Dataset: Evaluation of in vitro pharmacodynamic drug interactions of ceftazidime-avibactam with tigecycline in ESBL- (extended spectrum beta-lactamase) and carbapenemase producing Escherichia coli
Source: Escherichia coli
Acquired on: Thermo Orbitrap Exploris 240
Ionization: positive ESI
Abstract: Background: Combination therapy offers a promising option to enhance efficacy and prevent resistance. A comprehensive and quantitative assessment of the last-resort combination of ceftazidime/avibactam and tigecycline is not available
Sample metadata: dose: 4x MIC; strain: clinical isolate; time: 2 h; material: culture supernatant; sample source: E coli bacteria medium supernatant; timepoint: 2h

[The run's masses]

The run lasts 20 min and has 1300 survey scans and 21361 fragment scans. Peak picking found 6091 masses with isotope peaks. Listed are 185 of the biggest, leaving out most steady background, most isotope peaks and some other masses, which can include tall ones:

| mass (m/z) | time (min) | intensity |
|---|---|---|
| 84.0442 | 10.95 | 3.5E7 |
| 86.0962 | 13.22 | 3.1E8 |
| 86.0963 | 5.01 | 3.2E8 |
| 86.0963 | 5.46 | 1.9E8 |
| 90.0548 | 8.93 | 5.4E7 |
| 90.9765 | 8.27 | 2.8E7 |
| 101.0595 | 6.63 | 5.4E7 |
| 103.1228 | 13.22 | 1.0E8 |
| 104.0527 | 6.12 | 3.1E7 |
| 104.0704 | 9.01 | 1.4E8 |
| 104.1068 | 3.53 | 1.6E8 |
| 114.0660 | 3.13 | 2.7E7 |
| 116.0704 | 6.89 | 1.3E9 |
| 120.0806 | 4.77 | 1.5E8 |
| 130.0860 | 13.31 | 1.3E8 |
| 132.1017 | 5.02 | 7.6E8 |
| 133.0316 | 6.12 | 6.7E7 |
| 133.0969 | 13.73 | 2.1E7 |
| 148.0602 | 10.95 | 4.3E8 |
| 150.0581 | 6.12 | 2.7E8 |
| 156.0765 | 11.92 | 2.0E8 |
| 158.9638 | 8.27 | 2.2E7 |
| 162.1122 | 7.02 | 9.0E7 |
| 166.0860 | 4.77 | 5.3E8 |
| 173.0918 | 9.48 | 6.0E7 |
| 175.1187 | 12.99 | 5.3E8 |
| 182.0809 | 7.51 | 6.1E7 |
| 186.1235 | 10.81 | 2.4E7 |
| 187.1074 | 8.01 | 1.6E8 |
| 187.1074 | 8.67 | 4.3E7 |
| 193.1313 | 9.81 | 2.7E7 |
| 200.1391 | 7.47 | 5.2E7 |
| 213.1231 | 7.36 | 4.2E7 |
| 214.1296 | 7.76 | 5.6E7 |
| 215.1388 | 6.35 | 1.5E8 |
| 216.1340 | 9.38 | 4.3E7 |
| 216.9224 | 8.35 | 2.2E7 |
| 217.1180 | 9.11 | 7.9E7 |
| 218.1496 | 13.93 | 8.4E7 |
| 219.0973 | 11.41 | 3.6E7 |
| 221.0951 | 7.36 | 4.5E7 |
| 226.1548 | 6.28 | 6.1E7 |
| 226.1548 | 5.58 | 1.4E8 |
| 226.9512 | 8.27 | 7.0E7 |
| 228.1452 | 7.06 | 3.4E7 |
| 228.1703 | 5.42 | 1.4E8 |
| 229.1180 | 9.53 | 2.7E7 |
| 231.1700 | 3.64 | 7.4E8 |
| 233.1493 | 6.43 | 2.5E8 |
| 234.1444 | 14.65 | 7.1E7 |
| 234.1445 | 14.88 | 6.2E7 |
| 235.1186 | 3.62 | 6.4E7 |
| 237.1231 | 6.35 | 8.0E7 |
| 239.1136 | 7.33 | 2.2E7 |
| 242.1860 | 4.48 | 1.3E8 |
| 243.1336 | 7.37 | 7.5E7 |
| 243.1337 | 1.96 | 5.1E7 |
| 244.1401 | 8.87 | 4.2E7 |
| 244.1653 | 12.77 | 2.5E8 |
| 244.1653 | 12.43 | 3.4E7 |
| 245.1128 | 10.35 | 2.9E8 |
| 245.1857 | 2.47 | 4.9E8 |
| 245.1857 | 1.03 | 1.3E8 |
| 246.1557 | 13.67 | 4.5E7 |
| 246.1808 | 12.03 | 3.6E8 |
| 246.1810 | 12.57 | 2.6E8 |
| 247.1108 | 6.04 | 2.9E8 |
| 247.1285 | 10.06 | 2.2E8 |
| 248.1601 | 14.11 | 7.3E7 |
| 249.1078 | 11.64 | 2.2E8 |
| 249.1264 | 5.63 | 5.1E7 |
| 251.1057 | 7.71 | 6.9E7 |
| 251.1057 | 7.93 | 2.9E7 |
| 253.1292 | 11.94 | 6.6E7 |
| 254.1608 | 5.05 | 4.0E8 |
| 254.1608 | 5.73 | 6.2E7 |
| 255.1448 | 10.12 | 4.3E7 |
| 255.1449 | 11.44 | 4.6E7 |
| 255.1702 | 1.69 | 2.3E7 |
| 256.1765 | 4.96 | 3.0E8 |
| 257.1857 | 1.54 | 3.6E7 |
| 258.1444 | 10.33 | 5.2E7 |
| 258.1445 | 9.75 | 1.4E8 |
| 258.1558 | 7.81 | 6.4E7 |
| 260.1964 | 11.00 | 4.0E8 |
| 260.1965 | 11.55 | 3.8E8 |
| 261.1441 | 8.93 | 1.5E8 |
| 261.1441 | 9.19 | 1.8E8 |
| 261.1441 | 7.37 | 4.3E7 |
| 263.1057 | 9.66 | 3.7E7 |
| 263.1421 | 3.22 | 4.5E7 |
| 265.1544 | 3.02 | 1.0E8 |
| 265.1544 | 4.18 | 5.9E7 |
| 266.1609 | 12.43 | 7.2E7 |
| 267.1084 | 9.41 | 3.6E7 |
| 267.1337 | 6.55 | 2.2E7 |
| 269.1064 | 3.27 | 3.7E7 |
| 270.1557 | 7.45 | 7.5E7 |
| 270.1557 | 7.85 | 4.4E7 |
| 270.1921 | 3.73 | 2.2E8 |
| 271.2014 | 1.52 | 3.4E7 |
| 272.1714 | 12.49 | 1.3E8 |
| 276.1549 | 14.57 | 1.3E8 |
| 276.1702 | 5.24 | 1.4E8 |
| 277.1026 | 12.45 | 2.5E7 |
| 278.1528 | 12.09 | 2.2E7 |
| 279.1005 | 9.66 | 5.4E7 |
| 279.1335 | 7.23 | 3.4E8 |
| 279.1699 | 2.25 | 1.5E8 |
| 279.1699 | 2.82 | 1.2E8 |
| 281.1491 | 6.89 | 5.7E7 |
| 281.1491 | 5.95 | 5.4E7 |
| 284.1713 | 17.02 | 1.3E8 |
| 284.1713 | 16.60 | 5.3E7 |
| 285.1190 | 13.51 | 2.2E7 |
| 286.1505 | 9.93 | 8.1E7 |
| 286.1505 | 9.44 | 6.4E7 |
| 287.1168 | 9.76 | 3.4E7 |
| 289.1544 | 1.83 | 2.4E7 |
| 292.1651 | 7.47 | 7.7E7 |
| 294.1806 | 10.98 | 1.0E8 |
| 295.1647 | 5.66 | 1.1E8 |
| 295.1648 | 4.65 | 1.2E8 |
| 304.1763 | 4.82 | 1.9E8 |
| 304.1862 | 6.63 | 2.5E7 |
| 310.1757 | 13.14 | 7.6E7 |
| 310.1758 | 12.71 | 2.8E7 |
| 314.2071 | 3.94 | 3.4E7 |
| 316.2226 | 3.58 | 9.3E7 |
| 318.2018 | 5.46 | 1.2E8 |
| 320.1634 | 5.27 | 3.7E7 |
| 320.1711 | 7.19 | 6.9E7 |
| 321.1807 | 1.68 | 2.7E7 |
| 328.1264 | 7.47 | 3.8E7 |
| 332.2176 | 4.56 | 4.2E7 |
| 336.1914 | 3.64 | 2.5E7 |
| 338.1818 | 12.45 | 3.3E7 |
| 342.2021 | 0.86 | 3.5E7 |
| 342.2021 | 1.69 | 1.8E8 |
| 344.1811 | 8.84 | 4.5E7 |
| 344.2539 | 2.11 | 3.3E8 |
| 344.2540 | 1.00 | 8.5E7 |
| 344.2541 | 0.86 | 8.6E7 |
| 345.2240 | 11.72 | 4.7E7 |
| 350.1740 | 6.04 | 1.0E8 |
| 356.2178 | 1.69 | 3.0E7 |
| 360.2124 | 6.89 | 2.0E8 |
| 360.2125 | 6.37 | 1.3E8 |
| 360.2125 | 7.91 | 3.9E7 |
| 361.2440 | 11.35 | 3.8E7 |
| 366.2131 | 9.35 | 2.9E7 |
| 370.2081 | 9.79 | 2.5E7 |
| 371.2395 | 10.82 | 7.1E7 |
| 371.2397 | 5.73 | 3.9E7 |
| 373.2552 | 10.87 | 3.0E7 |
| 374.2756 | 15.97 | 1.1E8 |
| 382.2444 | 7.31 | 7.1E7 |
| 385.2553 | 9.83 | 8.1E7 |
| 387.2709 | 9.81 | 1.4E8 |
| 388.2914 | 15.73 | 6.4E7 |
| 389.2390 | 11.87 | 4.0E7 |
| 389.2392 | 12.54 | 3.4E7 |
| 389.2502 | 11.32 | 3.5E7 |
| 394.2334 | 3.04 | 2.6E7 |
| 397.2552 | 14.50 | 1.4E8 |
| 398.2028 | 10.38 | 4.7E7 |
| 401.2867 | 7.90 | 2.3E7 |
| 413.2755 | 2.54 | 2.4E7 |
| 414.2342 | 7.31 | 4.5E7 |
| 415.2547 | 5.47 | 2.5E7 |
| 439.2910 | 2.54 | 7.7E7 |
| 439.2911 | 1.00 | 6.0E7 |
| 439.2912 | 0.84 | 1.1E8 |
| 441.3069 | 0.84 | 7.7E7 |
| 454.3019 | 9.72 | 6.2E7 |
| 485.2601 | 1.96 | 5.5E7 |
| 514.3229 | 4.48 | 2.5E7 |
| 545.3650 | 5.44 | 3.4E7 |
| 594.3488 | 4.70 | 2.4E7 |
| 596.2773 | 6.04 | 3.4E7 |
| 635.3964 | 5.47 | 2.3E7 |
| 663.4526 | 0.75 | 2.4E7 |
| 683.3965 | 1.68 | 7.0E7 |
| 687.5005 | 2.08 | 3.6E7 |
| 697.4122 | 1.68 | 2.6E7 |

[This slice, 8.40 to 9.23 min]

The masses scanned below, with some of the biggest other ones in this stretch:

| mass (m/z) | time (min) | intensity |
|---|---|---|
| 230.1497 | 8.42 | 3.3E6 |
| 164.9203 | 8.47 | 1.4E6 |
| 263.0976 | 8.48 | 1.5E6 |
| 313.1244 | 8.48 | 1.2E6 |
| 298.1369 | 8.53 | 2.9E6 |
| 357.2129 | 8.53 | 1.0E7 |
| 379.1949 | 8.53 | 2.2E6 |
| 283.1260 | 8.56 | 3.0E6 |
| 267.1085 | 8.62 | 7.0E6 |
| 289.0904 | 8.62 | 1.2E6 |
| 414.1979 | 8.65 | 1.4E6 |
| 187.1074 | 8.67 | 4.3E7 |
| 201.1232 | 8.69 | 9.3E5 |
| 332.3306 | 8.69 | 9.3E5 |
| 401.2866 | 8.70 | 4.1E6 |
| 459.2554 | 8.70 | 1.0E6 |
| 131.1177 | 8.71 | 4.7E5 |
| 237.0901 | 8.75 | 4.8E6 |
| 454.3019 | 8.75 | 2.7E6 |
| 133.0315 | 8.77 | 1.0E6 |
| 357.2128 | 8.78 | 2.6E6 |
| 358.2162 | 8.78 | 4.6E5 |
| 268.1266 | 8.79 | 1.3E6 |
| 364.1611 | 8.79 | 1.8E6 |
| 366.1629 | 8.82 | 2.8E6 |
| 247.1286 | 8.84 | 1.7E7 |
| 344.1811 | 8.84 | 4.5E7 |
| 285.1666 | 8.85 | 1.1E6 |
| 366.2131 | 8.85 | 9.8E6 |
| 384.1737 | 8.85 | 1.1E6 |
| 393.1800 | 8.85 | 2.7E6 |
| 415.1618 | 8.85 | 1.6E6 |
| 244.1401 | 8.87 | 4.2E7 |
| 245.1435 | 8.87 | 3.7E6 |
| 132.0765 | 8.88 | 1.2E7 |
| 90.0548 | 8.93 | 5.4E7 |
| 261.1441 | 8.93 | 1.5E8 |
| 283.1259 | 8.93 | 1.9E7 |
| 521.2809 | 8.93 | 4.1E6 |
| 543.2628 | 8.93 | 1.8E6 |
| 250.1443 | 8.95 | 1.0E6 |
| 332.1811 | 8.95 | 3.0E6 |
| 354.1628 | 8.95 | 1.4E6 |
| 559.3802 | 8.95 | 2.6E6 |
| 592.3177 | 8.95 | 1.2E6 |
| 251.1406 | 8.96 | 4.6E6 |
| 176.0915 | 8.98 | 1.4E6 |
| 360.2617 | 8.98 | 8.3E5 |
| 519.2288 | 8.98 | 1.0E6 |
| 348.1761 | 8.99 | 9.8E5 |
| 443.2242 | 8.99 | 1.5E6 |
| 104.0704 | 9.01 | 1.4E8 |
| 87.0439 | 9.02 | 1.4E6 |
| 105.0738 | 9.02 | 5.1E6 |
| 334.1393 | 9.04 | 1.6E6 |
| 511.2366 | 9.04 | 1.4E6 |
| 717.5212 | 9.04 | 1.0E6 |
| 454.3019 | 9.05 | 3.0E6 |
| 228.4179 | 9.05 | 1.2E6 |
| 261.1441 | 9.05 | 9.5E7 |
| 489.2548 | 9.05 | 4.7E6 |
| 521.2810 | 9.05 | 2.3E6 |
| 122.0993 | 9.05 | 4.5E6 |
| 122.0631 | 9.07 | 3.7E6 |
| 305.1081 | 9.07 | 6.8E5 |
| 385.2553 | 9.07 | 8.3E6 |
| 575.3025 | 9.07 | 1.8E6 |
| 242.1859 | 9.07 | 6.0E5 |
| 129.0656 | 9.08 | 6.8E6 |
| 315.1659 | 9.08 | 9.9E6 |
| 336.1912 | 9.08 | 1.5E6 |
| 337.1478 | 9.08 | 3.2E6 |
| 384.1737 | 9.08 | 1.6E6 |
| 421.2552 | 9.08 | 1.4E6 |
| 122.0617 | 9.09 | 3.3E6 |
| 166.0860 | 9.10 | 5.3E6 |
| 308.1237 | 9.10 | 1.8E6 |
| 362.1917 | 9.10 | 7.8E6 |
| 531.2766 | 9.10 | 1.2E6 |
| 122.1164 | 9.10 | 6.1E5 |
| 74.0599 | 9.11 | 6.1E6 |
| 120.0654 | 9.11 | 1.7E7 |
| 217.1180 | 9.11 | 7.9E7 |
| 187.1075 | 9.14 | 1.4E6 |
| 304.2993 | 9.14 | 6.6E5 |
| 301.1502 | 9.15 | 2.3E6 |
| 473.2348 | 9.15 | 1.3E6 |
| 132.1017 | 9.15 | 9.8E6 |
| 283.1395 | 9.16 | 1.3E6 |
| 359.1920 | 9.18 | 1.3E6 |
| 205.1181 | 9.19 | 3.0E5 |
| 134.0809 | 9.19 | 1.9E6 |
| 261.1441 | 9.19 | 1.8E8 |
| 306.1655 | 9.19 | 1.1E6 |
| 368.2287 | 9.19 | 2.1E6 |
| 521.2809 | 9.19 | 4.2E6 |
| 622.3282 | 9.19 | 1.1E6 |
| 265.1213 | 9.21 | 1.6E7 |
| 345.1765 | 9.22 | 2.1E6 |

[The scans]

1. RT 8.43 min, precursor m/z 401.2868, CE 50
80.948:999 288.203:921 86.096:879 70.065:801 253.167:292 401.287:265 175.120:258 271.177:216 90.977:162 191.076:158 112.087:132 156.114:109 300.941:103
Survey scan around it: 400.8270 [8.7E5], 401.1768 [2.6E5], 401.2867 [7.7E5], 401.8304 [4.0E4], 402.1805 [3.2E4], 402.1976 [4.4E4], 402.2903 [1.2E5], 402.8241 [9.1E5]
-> The ion is C18H37N6O4+. Likely class: Polypeptides. The spectrum may be mixed.
Peak assignments:
- 70.065 C4H8N+
- 86.096 C5H12N+
- 112.087 C5H10N3+
- 156.114 C7H14N3O+
- 175.120 C6H15N4O2+
- 191.076 C5H11N4O4+
- 253.167 C12H21N4O2+ (loss of C6H16N2O2)
- 288.203 C12H26N5O3+ (loss of C6H11NO)
- 401.287 C18H37N6O4+ (precursor)

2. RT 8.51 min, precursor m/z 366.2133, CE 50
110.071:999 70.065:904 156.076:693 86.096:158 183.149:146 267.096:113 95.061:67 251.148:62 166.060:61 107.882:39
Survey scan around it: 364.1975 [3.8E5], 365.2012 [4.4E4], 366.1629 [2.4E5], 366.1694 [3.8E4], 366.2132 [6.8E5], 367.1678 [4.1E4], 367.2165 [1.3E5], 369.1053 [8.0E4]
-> Ion C17H28N5O4+, likely [M+H]+ of C17H27N5O4; structure open.
Peak assignments:
- 70.065 C4H8N+
- 86.096 C5H12N+
- 95.061 C5H7N2+
- 110.071 C5H8N3+
- 156.076 C6H10N3O2+
- 166.060 C7H8N3O2+
- 183.149 C10H19N2O+ (loss of C7H9N3O3)
- 267.096 C10H13N5O4+•
Chance of each structure for C17H27N5O4 [M+H]+:
- CC(C)CC(N)C(=O)N1CCCC1C(=O)NC(Cc1cnc[nH]1)C(=O)O 49%
- CCC(C)C(N)C(=O)N1CCCC1C(=O)NC(Cc1cnc[nH]1)C(=O)O 6%
- something else 45%

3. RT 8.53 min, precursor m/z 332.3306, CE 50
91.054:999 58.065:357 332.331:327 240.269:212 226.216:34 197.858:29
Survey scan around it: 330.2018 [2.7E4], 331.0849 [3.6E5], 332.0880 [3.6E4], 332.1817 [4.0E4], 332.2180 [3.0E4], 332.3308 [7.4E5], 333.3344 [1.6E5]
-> The ion is C23H42N+. Likely class: Benzene and substituted derivatives.
Peak assignments:
- 58.065 C3H8N+
- 91.054 C7H7+
- 240.269 C16H34N+ (loss of C7H8)
- 332.331 C23H42N+ (precursor)

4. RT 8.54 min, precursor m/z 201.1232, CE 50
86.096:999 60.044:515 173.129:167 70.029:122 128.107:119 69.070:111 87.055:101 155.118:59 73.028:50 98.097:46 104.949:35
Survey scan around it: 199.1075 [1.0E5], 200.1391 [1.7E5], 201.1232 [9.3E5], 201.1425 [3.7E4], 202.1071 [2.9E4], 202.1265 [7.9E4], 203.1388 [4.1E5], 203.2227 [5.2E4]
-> The ion is C9H17N2O3+. Possibly formed in the source.
Peak assignments:
- 60.044 C2H6NO+ (loss of C7H11NO2)
- 69.070 C5H9+ (loss of C4H8N2O3)
- 70.029 C3H4NO+ (loss of C6H13NO2)
- 73.028 C3H5O2+ (loss of C6H12N2O)
- 86.096 C5H12N+ (loss of C4H5NO3)
- 87.055 C3H7N2O+ (loss of C6H10O2)
- 98.097 C6H12N+ (loss of C3H5NO3)
- 128.107 C7H14NO+ (loss of C2H3NO2)
- 155.118 C8H15N2O+ (loss of CH2O2)
- 173.129 C8H17N2O2+ (loss of CO)

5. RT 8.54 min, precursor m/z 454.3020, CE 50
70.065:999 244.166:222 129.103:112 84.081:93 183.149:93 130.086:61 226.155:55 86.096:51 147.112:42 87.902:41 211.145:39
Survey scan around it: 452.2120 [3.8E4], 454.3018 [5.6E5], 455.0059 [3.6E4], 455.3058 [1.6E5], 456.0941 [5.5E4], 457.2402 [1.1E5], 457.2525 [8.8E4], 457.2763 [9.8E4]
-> The ion is C22H40N5O5+. Likely class: Polypeptides.
Peak assignments:
- 70.065 C4H8N+
- 84.081 C5H10N+
- 86.096 C5H12N+
- 129.103 C6H13N2O+
- 130.086 C6H12NO2+
- 147.112 C6H15N2O2+
- 183.149 C10H19N2O+
- 226.155 C11H20N3O2+
- 244.166 C11H22N3O3+

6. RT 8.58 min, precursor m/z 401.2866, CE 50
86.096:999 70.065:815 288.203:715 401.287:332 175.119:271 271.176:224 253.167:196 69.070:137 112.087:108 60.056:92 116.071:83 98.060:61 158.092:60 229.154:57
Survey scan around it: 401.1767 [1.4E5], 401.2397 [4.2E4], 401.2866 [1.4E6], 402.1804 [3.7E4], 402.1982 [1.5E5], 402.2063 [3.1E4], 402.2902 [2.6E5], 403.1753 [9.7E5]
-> isoleucylleucylarginine, CCC(C)C(N)C(=O)NC(CC(C)C)C(=O)NC(CCCN=C(N)N)C(=O)O or a close isomer (C18H36N6O4, [M+H]+). Likely class: Polypeptides.
Peak assignments:
- 69.070 C5H9+
- 70.065 C4H8N+
- 86.096 C5H12N+
- 98.060 C5H8NO+
- 112.087 C5H10N3+
- 116.071 C5H10NO2+
- 158.092 C6H12N3O2+
- 175.119 C6H15N4O2+
- 229.154 C11H21N2O3+ (loss of C7H16N4O)
- 253.167 C14H23NO3+•
- 271.176 C12H23N4O3+ (loss of C6H14N2O)
- 288.203 C12H26N5O3+ (loss of C6H11NO)
- 401.287 C18H37N6O4+ (precursor)

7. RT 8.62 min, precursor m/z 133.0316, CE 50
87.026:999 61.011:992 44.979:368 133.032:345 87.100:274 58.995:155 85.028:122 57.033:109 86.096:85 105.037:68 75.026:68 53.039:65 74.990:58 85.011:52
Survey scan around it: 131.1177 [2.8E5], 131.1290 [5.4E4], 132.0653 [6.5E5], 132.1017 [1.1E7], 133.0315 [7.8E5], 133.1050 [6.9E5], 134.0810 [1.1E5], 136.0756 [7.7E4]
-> The ion is C5H9O2S+. Possibly formed in the source.
Peak assignments:
- 44.979 CHS+ (loss of C4H8O2)
- 53.039 C4H5+ (loss of CH4O2S)
- 57.033 C3H5O+ (loss of C2H4OS)
- 58.995 C2H3S+ (loss of C3H6O2)
- 61.011 C2H5S+ (loss of C3H4O2)
- 74.990 C2H3OS+ (loss of C3H6O)
- 75.026 C3H7S+ (loss of C2H2O2)
- 85.011 C4H5S+ (loss of CH4O2)
- 85.028 C4H5O2+ (loss of CH4S)
- 87.026 C4H7S+ (loss of CH2O2)
- 105.037 C4H9OS+ (loss of CO)
- 133.032 C5H9O2S+ (precursor)

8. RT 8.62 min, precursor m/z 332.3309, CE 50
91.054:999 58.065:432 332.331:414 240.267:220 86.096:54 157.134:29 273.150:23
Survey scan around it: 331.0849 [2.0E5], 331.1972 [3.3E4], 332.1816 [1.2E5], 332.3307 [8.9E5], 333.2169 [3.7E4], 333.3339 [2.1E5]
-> Benzyl-dimethyl-tetradecylammonium, CCCCCCCCCCCCCC[N+](C)(C)Cc1ccccc1 or a close isomer (C23H42N, [M]+). Likely class: Benzene and substituted derivatives.
Peak assignments:
- 58.065 C3H8N+
- 86.096 C5H12N+
- 91.054 C7H7+
- 240.267 C16H34N+ (loss of C7H8)
- 332.331 C23H42N+ (precursor)

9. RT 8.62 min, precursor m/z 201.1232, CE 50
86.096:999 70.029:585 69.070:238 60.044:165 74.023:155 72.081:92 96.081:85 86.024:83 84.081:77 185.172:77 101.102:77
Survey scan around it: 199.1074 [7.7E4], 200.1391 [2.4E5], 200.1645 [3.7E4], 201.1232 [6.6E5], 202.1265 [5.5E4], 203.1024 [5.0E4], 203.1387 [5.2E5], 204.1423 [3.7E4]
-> The ion is C9H17N2O3+. Possibly formed in the source.
Peak assignments:
- 60.044 C2H6NO+ (loss of C7H11NO2)
- 69.070 C5H9+ (loss of C4H8N2O3)
- 70.029 C3H4NO+ (loss of C6H13NO2)
- 72.081 C4H10N+ (loss of C5H7NO3)
- 74.023 C2H4NO2+ (loss of C7H13NO)
- 84.081 C5H10N+ (loss of C4H7NO3)
- 86.024 C3H4NO2+ (loss of C6H13NO)
- 86.096 C5H12N+ (loss of C4H5NO3)
- 96.081 C6H10N+ (loss of C3H7NO3)

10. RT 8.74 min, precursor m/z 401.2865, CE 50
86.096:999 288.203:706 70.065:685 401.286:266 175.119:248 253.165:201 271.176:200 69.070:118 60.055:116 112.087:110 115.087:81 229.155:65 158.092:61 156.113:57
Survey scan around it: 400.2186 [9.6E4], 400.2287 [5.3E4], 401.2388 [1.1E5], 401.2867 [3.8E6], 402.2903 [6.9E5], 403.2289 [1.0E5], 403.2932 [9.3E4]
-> Tentatively Ile-Arg-Leu, CCC(C)C(N)C(=O)NC(CCCN=C(N)N)C(=O)NC(CC(C)C)C(=O)O or a related isomer (C18H36N6O4, [M+H]+). Likely class: Polypeptides.
Peak assignments:
- 69.070 C5H9+
- 70.065 C4H8N+
- 86.096 C5H12N+
- 112.087 C5H10N3+
- 115.087 C5H11N2O+
- 156.113 C7H14N3O+
- 158.092 C6H12N3O2+
- 175.119 C6H15N4O2+
- 229.155 C11H21N2O3+ (loss of C7H16N4O)
- 253.165 C12H21N4O2+ (loss of C6H16N2O2)
- 271.176 C12H23N4O3+ (loss of C6H14N2O)
- 288.203 C12H26N5O3+ (loss of C6H11NO)
- 401.286 C18H37N6O4+ (precursor)

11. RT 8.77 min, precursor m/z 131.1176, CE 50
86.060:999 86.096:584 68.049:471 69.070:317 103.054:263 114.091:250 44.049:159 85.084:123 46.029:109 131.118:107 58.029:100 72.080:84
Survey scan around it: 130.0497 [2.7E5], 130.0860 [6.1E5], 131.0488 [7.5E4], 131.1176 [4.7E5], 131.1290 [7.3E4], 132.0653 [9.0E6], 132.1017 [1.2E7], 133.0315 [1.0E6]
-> Tentatively N-(5-aminopentyl)formamide, NCCCCCNC=O (C6H14N2O, [M+H]+). Likely class: Carboxylic acids and derivatives.
Peak assignments:
- 44.049 C2H6N+ (loss of C4H9NO)
- 46.029 CH4NO+ (loss of C5H11N)
- 58.029 C2H4NO+ (loss of C4H11N)
- 68.049 C4H6N+
- 69.070 C5H9+ (loss of CH6N2O)
- 72.080 C4H10N+ (loss of C2H5NO)
- 86.060 C4H8NO+ (loss of C2H7N)
- 86.096 C5H12N+ (loss of CH3NO)
- 114.091 C6H12NO+ (loss of NH3)
- 131.118 C6H15N2O+ (precursor)
Chance of each structure for C6H14N2O [M+H]+:
- N-(5-aminopentyl)formamide, NCCCCCNC=O 52%
- N-(1-aminopentyl)formamide, CCCCC(N)NC=O 4%
- something else 44%

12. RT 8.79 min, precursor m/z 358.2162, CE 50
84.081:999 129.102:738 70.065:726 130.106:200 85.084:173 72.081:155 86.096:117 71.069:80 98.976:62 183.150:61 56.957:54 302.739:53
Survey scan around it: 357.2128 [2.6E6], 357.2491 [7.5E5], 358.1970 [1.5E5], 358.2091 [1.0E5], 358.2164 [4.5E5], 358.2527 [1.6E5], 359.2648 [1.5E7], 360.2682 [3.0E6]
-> Ion C16H29N4O5+, likely [M+H]+ of C16H28N4O5; structure open. What was isolated is the M+1 isotope of that ion.

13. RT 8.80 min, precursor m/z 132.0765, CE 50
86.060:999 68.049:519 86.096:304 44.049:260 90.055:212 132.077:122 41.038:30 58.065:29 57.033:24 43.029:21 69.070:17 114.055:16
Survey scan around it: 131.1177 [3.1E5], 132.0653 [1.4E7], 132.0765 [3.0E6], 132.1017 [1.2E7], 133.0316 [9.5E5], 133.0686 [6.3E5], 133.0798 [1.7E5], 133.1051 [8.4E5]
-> The ion is C4H10N3O2+. The spectrum may be mixed.

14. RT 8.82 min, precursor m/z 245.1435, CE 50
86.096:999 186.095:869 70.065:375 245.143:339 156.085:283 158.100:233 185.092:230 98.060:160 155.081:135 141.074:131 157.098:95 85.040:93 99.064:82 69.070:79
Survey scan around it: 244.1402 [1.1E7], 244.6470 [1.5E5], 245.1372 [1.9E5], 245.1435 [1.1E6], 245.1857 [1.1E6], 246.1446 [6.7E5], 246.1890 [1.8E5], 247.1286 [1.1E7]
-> Ion C9H18N5O3+, likely [M+H]+ of C9H17N5O3; structure open. Likely class: Carboxylic acids and derivatives. What was isolated is the M+1 isotope of that ion. The spectrum may be mixed.

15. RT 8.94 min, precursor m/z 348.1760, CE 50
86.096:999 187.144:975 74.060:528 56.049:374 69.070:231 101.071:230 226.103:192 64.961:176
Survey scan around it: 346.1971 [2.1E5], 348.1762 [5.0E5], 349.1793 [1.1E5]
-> Tentatively Thr-Ile-Asp, CCC(C)C(NC(=O)C(N)C(C)O)C(=O)NC(CC(=O)O)C(=O)O or a related isomer (C14H25N3O7, [M+H]+). Likely class: Polypeptides.
Peak assignments:
- 56.049 C3H6N+
- 69.070 C5H9+
- 74.060 C3H8NO+
- 86.096 C5H12N+
- 101.071 C4H9N2O+
- 187.144 C9H19N2O2+ (loss of C5H7NO5)
- 226.103 C6H16N3O6+ (loss of C8H10O)

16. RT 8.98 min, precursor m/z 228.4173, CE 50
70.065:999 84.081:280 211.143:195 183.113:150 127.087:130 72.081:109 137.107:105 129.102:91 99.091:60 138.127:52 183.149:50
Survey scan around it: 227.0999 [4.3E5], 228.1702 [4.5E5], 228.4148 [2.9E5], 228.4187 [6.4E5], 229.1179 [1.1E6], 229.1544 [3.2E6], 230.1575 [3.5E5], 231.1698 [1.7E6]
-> No formula scored well. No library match. The spectrum may be mixed.

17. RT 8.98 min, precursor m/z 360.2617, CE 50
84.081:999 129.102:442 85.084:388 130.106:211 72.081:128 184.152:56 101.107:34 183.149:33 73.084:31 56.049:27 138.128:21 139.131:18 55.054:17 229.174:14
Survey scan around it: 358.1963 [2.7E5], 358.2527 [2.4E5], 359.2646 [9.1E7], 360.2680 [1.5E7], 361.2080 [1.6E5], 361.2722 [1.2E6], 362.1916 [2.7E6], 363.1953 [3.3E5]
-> Fragments with one fitting formula: 129.102 C6H13N2O+, 84.081 C5H10N+, 72.081 C4H10N+. No formula scored well. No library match. The spectrum may be mixed.

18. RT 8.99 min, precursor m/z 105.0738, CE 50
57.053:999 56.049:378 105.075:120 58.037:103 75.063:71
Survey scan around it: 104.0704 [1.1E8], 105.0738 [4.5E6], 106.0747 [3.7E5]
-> The ion is C4H10NO2+. What was isolated is the M+1 isotope of that ion.

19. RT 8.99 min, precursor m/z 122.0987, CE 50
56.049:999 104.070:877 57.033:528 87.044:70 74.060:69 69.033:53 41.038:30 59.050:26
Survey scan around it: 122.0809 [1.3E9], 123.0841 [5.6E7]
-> No formula scored well. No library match. The spectrum may be mixed.

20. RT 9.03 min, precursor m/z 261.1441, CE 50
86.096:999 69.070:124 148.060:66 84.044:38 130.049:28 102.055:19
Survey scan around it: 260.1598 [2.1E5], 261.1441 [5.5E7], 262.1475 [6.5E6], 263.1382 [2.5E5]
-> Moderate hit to Leu-Glu, CC(C)CC(N)C(=O)NC(CCC(=O)O)C(=O)O; C11H20N2O5 as [M+H]+. The formula is firmer than the structure. Alternative with the same formula: Isoleucylglutamate (CCC(C)C(N)C(=O)NC(CCC(=O)O)C(=O)O). Compound class: Organic acids and derivatives > Carboxylic acids and derivatives.
Peak assignments:
- 69.070 C5H9+ (loss of C6H12N2O5)
- 84.044 C4H6NO+ (loss of C7H15NO4)
- 86.096 C5H12N+ (loss of C6H9NO5)
- 102.055 C4H8NO2+ (loss of C7H13NO3)
- 130.049 C5H8NO3+ (loss of C6H13NO2)
- 148.060 C5H10NO4+ (loss of C6H11NO)

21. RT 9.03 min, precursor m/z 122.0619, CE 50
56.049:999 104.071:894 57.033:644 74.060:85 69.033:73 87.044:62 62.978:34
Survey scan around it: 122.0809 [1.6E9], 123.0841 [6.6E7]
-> Fragments with one fitting formula: 74.060 C3H8NO+, 56.049 C3H6N+. No formula scored well. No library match. The spectrum may be mixed.

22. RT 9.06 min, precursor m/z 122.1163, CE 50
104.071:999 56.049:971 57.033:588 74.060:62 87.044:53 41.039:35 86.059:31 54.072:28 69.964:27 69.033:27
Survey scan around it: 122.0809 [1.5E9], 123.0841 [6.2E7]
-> No formula scored well. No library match. The spectrum may be mixed.

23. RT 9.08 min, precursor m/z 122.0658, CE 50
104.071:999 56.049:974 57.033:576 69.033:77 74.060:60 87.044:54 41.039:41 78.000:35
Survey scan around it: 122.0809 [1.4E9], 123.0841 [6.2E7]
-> No formula scored well. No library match. The spectrum may be mixed.

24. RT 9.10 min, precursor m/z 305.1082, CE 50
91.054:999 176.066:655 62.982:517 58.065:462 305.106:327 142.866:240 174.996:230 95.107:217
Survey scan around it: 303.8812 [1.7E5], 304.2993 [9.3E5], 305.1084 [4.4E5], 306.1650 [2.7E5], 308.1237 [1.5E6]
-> Elutes with scan 20, and the two masses fit one molecule, C11H20N2O5, as [M+H]+ there and [M+2Na-H]+ here. Without that clue: Mass differences fit C5H7NO3 to 176.066. Fragments with one fitting formula: 91.054 C7H7+, 58.065 C3H8N+. No formula scored well. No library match.

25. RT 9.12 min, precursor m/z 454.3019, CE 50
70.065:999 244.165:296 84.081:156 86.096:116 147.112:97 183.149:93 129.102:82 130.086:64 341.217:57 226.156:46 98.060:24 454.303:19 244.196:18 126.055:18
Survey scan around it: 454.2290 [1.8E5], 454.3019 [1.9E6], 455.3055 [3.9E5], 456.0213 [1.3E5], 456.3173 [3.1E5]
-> Ion C22H40N5O5+, likely [M+H]+ of C22H39N5O5; structure open. Likely class: Polypeptides.
Peak assignments:
- 70.065 C4H8N+
- 84.081 C5H10N+
- 86.096 C5H12N+
- 129.102 C6H13N2O+
- 130.086 C6H12NO2+
- 147.112 C6H15N2O2+
- 183.149 C10H19N2O+
- 244.165 C11H22N3O3+
- 454.303 C22H40N5O5+ (precursor)
Chance of each structure for C22H39N5O5 [M+H]+:
- CCC(C)C(N)C(=O)N1CCCC1C(=O)N1CCCC1C(=O)NC(CCCCN)C(=O)O (in silico) 20%
- something else 80%

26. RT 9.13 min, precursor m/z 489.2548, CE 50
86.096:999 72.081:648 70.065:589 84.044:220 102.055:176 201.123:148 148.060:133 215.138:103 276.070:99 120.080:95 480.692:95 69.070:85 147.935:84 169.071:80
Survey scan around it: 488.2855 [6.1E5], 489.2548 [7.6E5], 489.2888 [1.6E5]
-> Ion C21H37N4O9+, likely [M+H]+ of C21H36N4O9; structure open. Likely class: Polypeptides.
Peak assignments:
- 69.070 C5H9+
- 70.065 C4H8N+
- 72.081 C4H10N+
- 84.044 C4H6NO+
- 86.096 C5H12N+
- 102.055 C4H8NO2+
- 120.080 C8H10N+
- 148.060 C5H10NO4+
- 169.071 C5H13O6+
- 201.123 C9H17N2O3+
- 215.138 C10H19N2O3+

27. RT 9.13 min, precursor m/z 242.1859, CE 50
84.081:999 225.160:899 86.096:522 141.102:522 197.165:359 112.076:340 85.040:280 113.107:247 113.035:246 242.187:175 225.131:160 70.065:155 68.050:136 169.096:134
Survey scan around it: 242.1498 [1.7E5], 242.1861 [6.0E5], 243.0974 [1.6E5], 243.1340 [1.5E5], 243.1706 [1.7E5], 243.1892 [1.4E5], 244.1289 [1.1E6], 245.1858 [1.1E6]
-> Ion C12H24N3O2+, likely [M+H]+ of C12H23N3O2; structure open.
Peak assignments:
- 68.050 C4H6N+ (loss of C8H18N2O2)
- 70.065 C4H8N+ (loss of C8H16N2O2)
- 84.081 C5H10N+ (loss of C7H14N2O2)
- 85.040 C3H5N2O+ (loss of C9H19NO)
- 86.096 C5H12N+ (loss of C7H12N2O2)
- 112.076 C6H10NO+ (loss of C6H14N2O)
- 113.035 C4H5N2O2+ (loss of C8H19N)
- 113.107 C6H13N2+ (loss of C6H11NO2)
- 141.102 C7H13N2O+ (loss of C5H11NO)
- 197.165 C11H21N2O+ (loss of CH3NO)
- 225.160 C12H21N2O2+ (loss of NH3)
- 242.187 C12H24N3O2+ (precursor)
Chance of each structure for C12H23N3O2 [M+H]+:
- 3-(4-aminobutyl)-6-(2-methylpropyl)piperazine-2,5-dione, CC(C)CC1NC(=O)C(CCCCN)NC1=O 22%
- 3-(4-aminobutyl)-6-[(2S)-butan-2-yl]piperazine-2,5-dione, CCC(C)C1NC(=O)C(CCCCN)NC1=O (in silico) 10%
- something else 68%

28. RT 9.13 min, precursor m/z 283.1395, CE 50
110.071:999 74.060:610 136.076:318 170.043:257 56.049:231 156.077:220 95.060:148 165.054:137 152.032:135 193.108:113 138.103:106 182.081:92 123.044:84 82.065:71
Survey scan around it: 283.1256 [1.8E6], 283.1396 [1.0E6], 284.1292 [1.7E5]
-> The ion is C12H19N4O4+. This ion alone may not settle the call.
Peak assignments:
- 56.049 C3H6N+
- 74.060 C3H8NO+
- 82.065 C5H8N+
- 95.060 C5H7N2+ (loss of C7H12N2O4)
- 110.071 C5H8N3+ (loss of C7H11NO4)
- 123.044 C7H7O2+ (loss of C5H12N4O2)
- 136.076 C8H10NO+ (loss of C4H9N3O3)
- 138.103 C7H12N3+ (loss of C5H7NO4)
- 152.032 C5H4N4O2+•
- 156.077 C6H10N3O2+ (loss of C6H9NO2)
- 165.054 C9H9O3+ (loss of C3H10N4O)
- 170.043 C5H6N4O3+•
- 182.081 C9H12NO3+ (loss of C3H7N3O)
- 193.108 C9H13N4O+ (loss of C3H6O3)

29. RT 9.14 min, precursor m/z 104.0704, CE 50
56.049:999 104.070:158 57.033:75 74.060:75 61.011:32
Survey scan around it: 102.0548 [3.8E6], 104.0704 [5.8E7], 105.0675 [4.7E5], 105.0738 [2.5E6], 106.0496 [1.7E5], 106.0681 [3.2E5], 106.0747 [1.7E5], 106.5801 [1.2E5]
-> The ion is C4H10NO2+.
Peak assignments:
- 56.049 C3H6N+ (loss of CH4O2)
- 57.033 C3H5O+ (loss of CH5NO)
- 74.060 C3H8NO+ (loss of CH2O)
- 104.070 C4H10NO2+ (precursor)

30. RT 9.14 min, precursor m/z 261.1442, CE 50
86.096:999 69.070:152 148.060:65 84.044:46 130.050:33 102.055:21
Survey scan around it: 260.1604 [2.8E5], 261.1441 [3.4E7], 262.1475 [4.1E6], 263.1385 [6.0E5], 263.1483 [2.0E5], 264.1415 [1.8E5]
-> [M+H]+ of C11H20N2O5. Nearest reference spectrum Leu-Glu, CC(C)CC(N)C(=O)NC(CCC(=O)O)C(=O)O; the fit is partial, so an isomer is as likely. Ambiguous: Isoleucylglutamate (CCC(C)C(N)C(=O)NC(CCC(=O)O)C(=O)O) fits too. Compound class: Organic acids and derivatives > Carboxylic acids and derivatives.
Peak assignments:
- 69.070 C5H9+ (loss of C6H12N2O5)
- 84.044 C4H6NO+ (loss of C7H15NO4)
- 86.096 C5H12N+ (loss of C6H9NO5)
- 102.055 C4H8NO2+ (loss of C7H13NO3)
- 130.050 C5H8NO3+ (loss of C6H13NO2)
- 148.060 C5H10NO4+ (loss of C6H11NO)

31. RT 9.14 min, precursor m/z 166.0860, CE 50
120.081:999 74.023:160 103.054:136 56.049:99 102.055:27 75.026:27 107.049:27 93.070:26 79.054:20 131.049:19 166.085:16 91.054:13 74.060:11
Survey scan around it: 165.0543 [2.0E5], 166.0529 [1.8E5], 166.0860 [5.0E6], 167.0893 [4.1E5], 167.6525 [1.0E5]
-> [M+H]+ of Phenylalanine (C9H11NO2); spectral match. c1ccc(CC(N)C(=O)O)cc1. Compound class: Organic acids and derivatives > Carboxylic acids and derivatives.
Peak assignments:
- 79.054 C6H7+ (loss of C3H5NO2)
- 91.054 C7H7+ (loss of C2H5NO2)
- 93.070 C7H9+ (loss of C2H3NO2)
- 103.054 C8H7+ (loss of CH5NO2)
- 107.049 C7H7O+ (loss of C2H5NO)
- 120.081 C8H10N+ (loss of CH2O2)
- 131.049 C9H7O+ (loss of H2O + NH3)
- 166.085 C9H12NO2+ (precursor)

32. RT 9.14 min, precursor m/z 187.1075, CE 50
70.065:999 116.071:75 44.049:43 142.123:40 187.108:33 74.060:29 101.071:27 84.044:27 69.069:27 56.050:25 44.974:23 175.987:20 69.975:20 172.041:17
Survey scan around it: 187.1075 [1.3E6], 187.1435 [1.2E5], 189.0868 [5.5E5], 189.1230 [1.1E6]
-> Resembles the [M+H]+ spectrum of H-Pro-Val-OH (CC(C)C(NC(=O)C1CCCN1)C(=O)O, m/z 215.1390); the precursor differs by -C2H4. Ion C8H15N2O3+, neutral C8H14N2O3. The formula is firmer than the structure.
Peak assignments:
- 44.049 C2H6N+ (loss of C6H9NO3)
- 56.050 C3H6N+ (loss of C5H9NO3)
- 69.069 C5H9+ (loss of C3H6N2O3)
- 70.065 C4H8N+ (loss of C4H7NO3)
- 74.060 C3H8NO+ (loss of C5H7NO2)
- 84.044 C4H6NO+ (loss of C4H9NO2)
- 101.071 C4H9N2O+ (loss of C4H6O2)
- 116.071 C5H10NO2+ (loss of C3H5NO)
- 187.108 C8H15N2O3+ (precursor)

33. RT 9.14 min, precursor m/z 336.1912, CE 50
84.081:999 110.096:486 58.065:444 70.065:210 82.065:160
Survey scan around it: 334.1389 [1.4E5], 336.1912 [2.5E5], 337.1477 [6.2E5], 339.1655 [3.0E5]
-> Ion C17H26N3O4+, likely [M+H]+ of C17H25N3O4; structure open.
Peak assignments:
- 58.065 C3H8N+
- 70.065 C4H8N+
- 82.065 C5H8N+
- 84.081 C5H10N+
- 110.096 C7H12N+

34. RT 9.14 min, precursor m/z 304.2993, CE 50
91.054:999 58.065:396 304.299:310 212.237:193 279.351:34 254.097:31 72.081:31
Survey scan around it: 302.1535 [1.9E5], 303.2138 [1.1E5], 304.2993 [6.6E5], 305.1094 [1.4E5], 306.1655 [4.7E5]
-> Benzododecinium, CCCCCCCCCCCC[N+](C)(C)Cc1ccccc1 or a close isomer (C21H38N, [M]+). Likely class: Benzene and substituted derivatives.
Peak assignments:
- 58.065 C3H8N+
- 91.054 C7H7+
- 212.237 C14H30N+ (loss of C7H8)
- 304.299 C21H38N+ (precursor)

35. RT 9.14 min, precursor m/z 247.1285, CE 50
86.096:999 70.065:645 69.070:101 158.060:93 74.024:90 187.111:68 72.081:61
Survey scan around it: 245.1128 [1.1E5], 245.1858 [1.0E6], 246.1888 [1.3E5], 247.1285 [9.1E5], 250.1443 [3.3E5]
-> The ion is C10H19N2O5+. Likely class: Carboxylic acids and derivatives. Possibly formed in the source.
Peak assignments:
- 69.070 C5H9+ (loss of C5H10N2O5)
- 70.065 C4H8N+ (loss of C6H11NO5)
- 72.081 C4H10N+ (loss of C6H9NO5)
- 74.024 C2H4NO2+ (loss of C8H15NO3)
- 86.096 C5H12N+ (loss of C5H7NO5)
- 158.060 C10H8NO+

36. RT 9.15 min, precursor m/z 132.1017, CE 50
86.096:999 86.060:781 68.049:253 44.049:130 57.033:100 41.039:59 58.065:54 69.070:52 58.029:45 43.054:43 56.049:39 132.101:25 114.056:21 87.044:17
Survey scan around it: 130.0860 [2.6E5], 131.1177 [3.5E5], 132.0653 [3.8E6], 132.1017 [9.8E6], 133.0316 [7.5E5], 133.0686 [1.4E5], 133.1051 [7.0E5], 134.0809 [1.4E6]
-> The ion is C6H14NO2+. Likely class: Carboxylic acids and derivatives. Possibly formed in the source.
Peak assignments:
- 41.039 C3H5+ (loss of C3H9NO2)
- 43.054 C3H7+ (loss of C3H7NO2)
- 44.049 C2H6N+ (loss of C4H8O2)
- 57.033 C3H5O+ (loss of C3H9NO)
- 58.029 C2H4NO+ (loss of C4H10O)
- 58.065 C3H8N+ (loss of C3H6O2)
- 68.049 C4H6N+
- 69.070 C5H9+ (loss of CH5NO2)
- 86.060 C4H8NO+ (loss of C2H6O)
- 86.096 C5H12N+ (loss of CH2O2)
- 132.101 C6H14NO2+ (precursor)

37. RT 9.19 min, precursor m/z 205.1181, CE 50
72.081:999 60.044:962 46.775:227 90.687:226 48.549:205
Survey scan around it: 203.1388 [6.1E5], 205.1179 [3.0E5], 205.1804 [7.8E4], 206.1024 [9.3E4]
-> The ion is C8H17N2O4+. Likely class: Carboxylic acids and derivatives.
Peak assignments:
- 60.044 C2H6NO+ (loss of C6H11NO3)
- 72.081 C4H10N+ (loss of C4H7NO4)

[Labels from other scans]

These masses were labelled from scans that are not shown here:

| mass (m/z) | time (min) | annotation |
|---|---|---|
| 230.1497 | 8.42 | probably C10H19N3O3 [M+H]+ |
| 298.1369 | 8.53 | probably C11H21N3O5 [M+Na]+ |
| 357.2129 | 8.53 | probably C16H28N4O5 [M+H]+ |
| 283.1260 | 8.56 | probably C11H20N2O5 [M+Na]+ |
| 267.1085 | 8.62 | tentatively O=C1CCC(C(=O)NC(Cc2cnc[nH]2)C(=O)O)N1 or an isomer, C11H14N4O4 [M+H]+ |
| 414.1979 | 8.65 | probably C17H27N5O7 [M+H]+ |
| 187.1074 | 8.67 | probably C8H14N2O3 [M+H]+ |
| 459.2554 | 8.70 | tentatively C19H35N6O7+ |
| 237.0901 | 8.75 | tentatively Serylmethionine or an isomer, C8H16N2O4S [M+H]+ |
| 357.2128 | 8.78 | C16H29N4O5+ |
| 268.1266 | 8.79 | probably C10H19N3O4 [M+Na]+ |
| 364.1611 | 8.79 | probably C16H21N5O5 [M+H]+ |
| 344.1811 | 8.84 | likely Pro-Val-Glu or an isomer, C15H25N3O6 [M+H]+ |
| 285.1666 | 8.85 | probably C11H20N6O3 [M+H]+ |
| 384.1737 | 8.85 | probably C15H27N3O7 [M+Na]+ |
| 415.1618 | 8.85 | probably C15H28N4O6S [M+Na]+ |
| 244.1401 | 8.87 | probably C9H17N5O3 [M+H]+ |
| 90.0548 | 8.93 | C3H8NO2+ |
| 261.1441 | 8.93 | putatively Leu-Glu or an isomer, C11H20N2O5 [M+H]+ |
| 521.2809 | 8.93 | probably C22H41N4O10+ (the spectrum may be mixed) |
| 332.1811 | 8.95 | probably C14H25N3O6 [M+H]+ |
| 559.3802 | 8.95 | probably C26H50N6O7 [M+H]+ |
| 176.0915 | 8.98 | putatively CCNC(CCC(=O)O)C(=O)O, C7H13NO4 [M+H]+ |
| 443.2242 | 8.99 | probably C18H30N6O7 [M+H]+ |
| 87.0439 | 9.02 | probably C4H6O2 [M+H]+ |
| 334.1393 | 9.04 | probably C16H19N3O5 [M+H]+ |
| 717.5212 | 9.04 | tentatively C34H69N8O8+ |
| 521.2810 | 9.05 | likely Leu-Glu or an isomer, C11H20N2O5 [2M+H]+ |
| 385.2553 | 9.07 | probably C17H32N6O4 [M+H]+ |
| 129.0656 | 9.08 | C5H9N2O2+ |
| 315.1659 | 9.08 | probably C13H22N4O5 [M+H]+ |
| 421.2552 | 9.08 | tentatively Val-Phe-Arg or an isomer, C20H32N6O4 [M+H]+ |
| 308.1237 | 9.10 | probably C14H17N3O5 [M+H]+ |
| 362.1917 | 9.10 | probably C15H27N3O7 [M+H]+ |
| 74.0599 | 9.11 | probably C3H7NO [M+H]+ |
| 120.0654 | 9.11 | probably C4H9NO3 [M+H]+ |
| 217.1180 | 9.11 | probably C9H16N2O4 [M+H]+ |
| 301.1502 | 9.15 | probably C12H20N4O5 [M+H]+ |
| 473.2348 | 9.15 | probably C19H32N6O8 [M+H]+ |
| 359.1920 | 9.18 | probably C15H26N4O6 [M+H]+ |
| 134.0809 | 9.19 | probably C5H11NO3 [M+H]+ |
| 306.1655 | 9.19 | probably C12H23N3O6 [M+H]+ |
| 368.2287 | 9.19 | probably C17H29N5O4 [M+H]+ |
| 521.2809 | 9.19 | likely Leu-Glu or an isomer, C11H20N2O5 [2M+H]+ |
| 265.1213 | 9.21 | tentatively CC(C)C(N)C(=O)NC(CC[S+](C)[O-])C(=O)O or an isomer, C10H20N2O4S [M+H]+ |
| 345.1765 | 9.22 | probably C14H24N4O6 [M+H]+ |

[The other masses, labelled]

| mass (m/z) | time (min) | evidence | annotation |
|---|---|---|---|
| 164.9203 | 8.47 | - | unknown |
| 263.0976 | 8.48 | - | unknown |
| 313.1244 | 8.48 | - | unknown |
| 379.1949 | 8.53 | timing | probably [M+Na]+ of the molecule that gives 357.2129 (C16H28N4O5) |
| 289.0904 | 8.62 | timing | probably [M+Na]+ of the molecule that gives 267.1085 (tentatively O=C1CCC(C(=O)NC(Cc2cnc[nH]2)C(=O)O)N1 or an isomer) |
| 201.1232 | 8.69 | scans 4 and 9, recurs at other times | C9H17N2O3+ (perhaps background, or a peak's tail) |
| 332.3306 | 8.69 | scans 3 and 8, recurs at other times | Benzyl-dimethyl-tetradecylammonium or an isomer, C23H42N [M]+, usually a lab contaminant (perhaps background, or a peak's tail) |
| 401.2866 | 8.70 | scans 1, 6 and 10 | isoleucylleucylarginine or an isomer, C18H36N6O4 [M+H]+ |
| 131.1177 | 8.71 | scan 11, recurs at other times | tentatively N-(5-aminopentyl)formamide, C6H14N2O [M+H]+ (perhaps background, or a peak's tail) |
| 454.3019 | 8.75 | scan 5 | C22H40N5O5+ |
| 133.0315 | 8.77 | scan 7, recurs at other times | C5H9O2S+ (perhaps background, or a peak's tail) |
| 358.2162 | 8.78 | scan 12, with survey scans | probably an isotope peak of 357.2128 |
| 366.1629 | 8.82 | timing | probably [M+Na]+ of the molecule that gives 344.1811 (likely Pro-Val-Glu or an isomer) |
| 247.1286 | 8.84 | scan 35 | C10H19N2O5+ |
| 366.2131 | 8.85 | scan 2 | probably C17H27N5O4 [M+H]+ |
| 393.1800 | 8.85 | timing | probably [M+H]+ of the molecule that gives 415.1618 (C15H28N4O6S) |
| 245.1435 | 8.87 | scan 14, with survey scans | probably an isotope peak of 244.1401 |
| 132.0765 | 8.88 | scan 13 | probably C4H10N3O2+ (the spectrum may be mixed) |
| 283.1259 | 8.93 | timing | probably [M+Na]+ of the molecule that gives 261.1441 (putatively Leu-Glu or an isomer) |
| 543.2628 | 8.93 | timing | probably [2M+Na]+ of the molecule that gives 261.1441 (putatively Leu-Glu or an isomer) |
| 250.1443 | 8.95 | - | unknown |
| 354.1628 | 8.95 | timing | probably [M+Na]+ of the molecule that gives 332.1811 (C14H25N3O6) |
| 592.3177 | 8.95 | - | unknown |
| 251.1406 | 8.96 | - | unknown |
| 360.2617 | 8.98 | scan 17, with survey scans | probably an isotope peak of 359.2647 |
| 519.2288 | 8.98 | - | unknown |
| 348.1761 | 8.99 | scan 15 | tentatively Thr-Ile-Asp or an isomer, C14H25N3O7 [M+H]+ |
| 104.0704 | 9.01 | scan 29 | C4H10NO2+ |
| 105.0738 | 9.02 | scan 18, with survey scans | probably an isotope peak of 104.0704 |
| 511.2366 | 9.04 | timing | probably [M+Na]+ of the molecule that gives 489.2548 (C21H36N4O9) |
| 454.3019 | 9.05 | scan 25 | probably C22H39N5O5 [M+H]+ |
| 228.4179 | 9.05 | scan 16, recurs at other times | unknown (perhaps background, or a peak's tail) |
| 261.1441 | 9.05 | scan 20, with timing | probably [M+H]+ of the molecule that gives 521.2810 (likely Leu-Glu or an isomer) |
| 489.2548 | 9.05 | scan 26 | probably C21H36N4O9 [M+H]+ |
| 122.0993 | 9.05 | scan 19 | unknown |
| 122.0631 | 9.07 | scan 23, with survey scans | probably an isotope peak of 120.0654 |
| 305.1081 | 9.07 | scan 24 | unknown |
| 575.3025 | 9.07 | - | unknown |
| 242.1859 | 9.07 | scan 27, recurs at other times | probably C12H23N3O2 [M+H]+ (perhaps background, or a peak's tail) |
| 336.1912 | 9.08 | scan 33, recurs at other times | probably C17H25N3O4 [M+H]+ (perhaps background, or a peak's tail) |
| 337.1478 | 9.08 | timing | probably [M+Na]+ of the molecule that gives 315.1659 (C13H22N4O5) |
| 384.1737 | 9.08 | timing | probably [M+Na]+ of the molecule that gives 362.1917 (C15H27N3O7) |
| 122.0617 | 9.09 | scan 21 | unknown |
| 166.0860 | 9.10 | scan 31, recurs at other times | putatively Phenylalanine, C9H11NO2 [M+H]+ (perhaps background, or a peak's tail) |
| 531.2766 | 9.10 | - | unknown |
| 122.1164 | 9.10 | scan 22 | unknown |
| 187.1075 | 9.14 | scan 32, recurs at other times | probably C8H14N2O3 [M+H]+ (perhaps background, or a peak's tail) |
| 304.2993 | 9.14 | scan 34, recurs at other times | Benzododecinium or an isomer, C21H38N [M]+, usually a lab contaminant (perhaps background, or a peak's tail) |
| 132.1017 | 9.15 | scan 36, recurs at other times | C6H14NO2+ (perhaps background, or a peak's tail) |
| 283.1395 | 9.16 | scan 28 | probably C12H19N4O4+ |
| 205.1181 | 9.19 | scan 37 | C8H17N2O4+ |
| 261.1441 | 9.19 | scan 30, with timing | probably [M+H]+ of the molecule that gives 521.2809 (likely Leu-Glu or an isomer) |
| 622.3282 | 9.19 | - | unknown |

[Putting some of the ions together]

- At 8.53 min, 2 masses probably come from one molecule, C16H28N4O5: 357.2129 [M+H]+ and 379.1949 [M+Na]+.
- At 8.62 min, 2 masses probably come from one molecule, tentatively O=C1CCC(C(=O)NC(Cc2cnc[nH]2)C(=O)O)N1 or an isomer (C11H14N4O4): 267.1085 [M+H]+ and 289.0904 [M+Na]+.
- At 8.84 min, 2 masses probably come from one molecule, likely Pro-Val-Glu or an isomer (C15H25N3O6): 344.1811 [M+H]+ and 366.1629 [M+Na]+.
- At 8.85 min, 2 masses probably come from one molecule, C15H28N4O6S: 415.1618 [M+Na]+ and 393.1800 [M+H]+.
- At 8.93 min, 3 masses probably come from one molecule, putatively Leu-Glu or an isomer (C11H20N2O5): 261.1441 [M+H]+, 283.1259 [M+Na]+ and 543.2628 [2M+Na]+.
- At 8.95 min, 2 masses probably come from one molecule, C14H25N3O6: 332.1811 [M+H]+ and 354.1628 [M+Na]+.
- At 9.05 min, 2 masses probably come from one molecule, likely Leu-Glu or an isomer (C11H20N2O5): 521.2810 [2M+H]+ and 261.1441 [M+H]+.
- At 9.05 min, 2 masses probably come from one molecule, C21H36N4O9: 489.2548 [M+H]+ and 511.2366 [M+Na]+.
- At 9.08 min, 2 masses probably come from one molecule, C13H22N4O5: 315.1659 [M+H]+ and 337.1478 [M+Na]+.
- At 9.10 min, 2 masses probably come from one molecule, C15H27N3O7: 362.1917 [M+H]+ and 384.1737 [M+Na]+.
- At 9.19 min, 2 masses probably come from one molecule, likely Leu-Glu or an isomer (C11H20N2O5): 521.2809 [2M+H]+ and 261.1441 [M+H]+.